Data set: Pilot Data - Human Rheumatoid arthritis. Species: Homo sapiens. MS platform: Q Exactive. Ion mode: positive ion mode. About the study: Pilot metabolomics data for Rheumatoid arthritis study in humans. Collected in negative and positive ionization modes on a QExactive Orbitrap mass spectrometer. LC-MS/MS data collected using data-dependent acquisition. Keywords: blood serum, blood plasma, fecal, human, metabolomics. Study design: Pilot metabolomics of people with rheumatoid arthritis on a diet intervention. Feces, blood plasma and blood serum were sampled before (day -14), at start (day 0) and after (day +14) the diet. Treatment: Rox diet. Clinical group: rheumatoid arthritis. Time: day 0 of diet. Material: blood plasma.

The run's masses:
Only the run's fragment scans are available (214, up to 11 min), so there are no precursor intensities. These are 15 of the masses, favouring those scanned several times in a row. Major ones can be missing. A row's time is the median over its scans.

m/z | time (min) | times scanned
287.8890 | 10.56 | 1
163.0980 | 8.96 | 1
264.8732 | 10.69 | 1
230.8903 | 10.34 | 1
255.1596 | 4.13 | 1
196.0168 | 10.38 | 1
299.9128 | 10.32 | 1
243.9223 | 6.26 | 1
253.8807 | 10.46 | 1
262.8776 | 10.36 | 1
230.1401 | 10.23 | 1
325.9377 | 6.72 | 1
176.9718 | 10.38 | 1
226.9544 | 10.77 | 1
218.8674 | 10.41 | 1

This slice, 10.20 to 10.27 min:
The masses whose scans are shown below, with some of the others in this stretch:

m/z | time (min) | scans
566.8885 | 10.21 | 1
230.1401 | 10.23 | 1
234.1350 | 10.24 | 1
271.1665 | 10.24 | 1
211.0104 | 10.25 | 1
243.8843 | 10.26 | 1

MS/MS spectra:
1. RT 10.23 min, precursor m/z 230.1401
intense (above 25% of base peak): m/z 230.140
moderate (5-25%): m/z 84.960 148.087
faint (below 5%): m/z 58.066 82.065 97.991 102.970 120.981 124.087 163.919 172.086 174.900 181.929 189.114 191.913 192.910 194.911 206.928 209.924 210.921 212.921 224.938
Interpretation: Ion formula C12H16N5+; adduct and structure open. This scan alone may not settle the call.

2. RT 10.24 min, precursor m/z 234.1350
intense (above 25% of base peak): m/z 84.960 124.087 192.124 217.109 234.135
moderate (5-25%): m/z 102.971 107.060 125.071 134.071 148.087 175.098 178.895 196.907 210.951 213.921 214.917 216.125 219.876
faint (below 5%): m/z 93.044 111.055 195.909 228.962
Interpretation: Tentative composition C11H16N5O+. The call may need more than this one scan.
Fragment ions: 93.044 = C5H5N2+; 107.060 = C6H7N2+; 111.055 = C5H7N2O+; 124.087 = C6H10N3+; 125.071 = C6H9N2O+; 134.071 = C7H8N3+; 148.087 = C8H10N3+ (loss of C3H6N2O); 175.098 = C9H11N4+ (loss of C2H5NO); 192.124 = C9H14N5+ (loss of C2H2O); 216.125 = C11H14N5+ (loss of H2O); 217.109 = C11H13N4O+ (loss of NH3); 234.135 = C11H16N5O+ (precursor)

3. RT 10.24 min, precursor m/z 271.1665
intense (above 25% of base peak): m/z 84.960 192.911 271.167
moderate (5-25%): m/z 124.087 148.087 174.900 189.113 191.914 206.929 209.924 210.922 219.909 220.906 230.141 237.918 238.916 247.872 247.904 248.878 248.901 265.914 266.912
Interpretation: Tentative composition C14H19N6+. Another ion of the same compound would help confirm this. Some main peaks are unassigned, so the spectrum may be mixed.

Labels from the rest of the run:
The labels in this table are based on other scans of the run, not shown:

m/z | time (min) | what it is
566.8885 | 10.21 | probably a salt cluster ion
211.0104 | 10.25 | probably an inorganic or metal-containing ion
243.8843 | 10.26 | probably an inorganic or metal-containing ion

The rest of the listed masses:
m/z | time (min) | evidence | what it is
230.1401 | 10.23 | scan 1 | probably C12H16N5+
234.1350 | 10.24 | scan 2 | tentatively C11H16N5O+
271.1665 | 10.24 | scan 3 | tentatively C14H19N6+ (the spectrum may be mixed)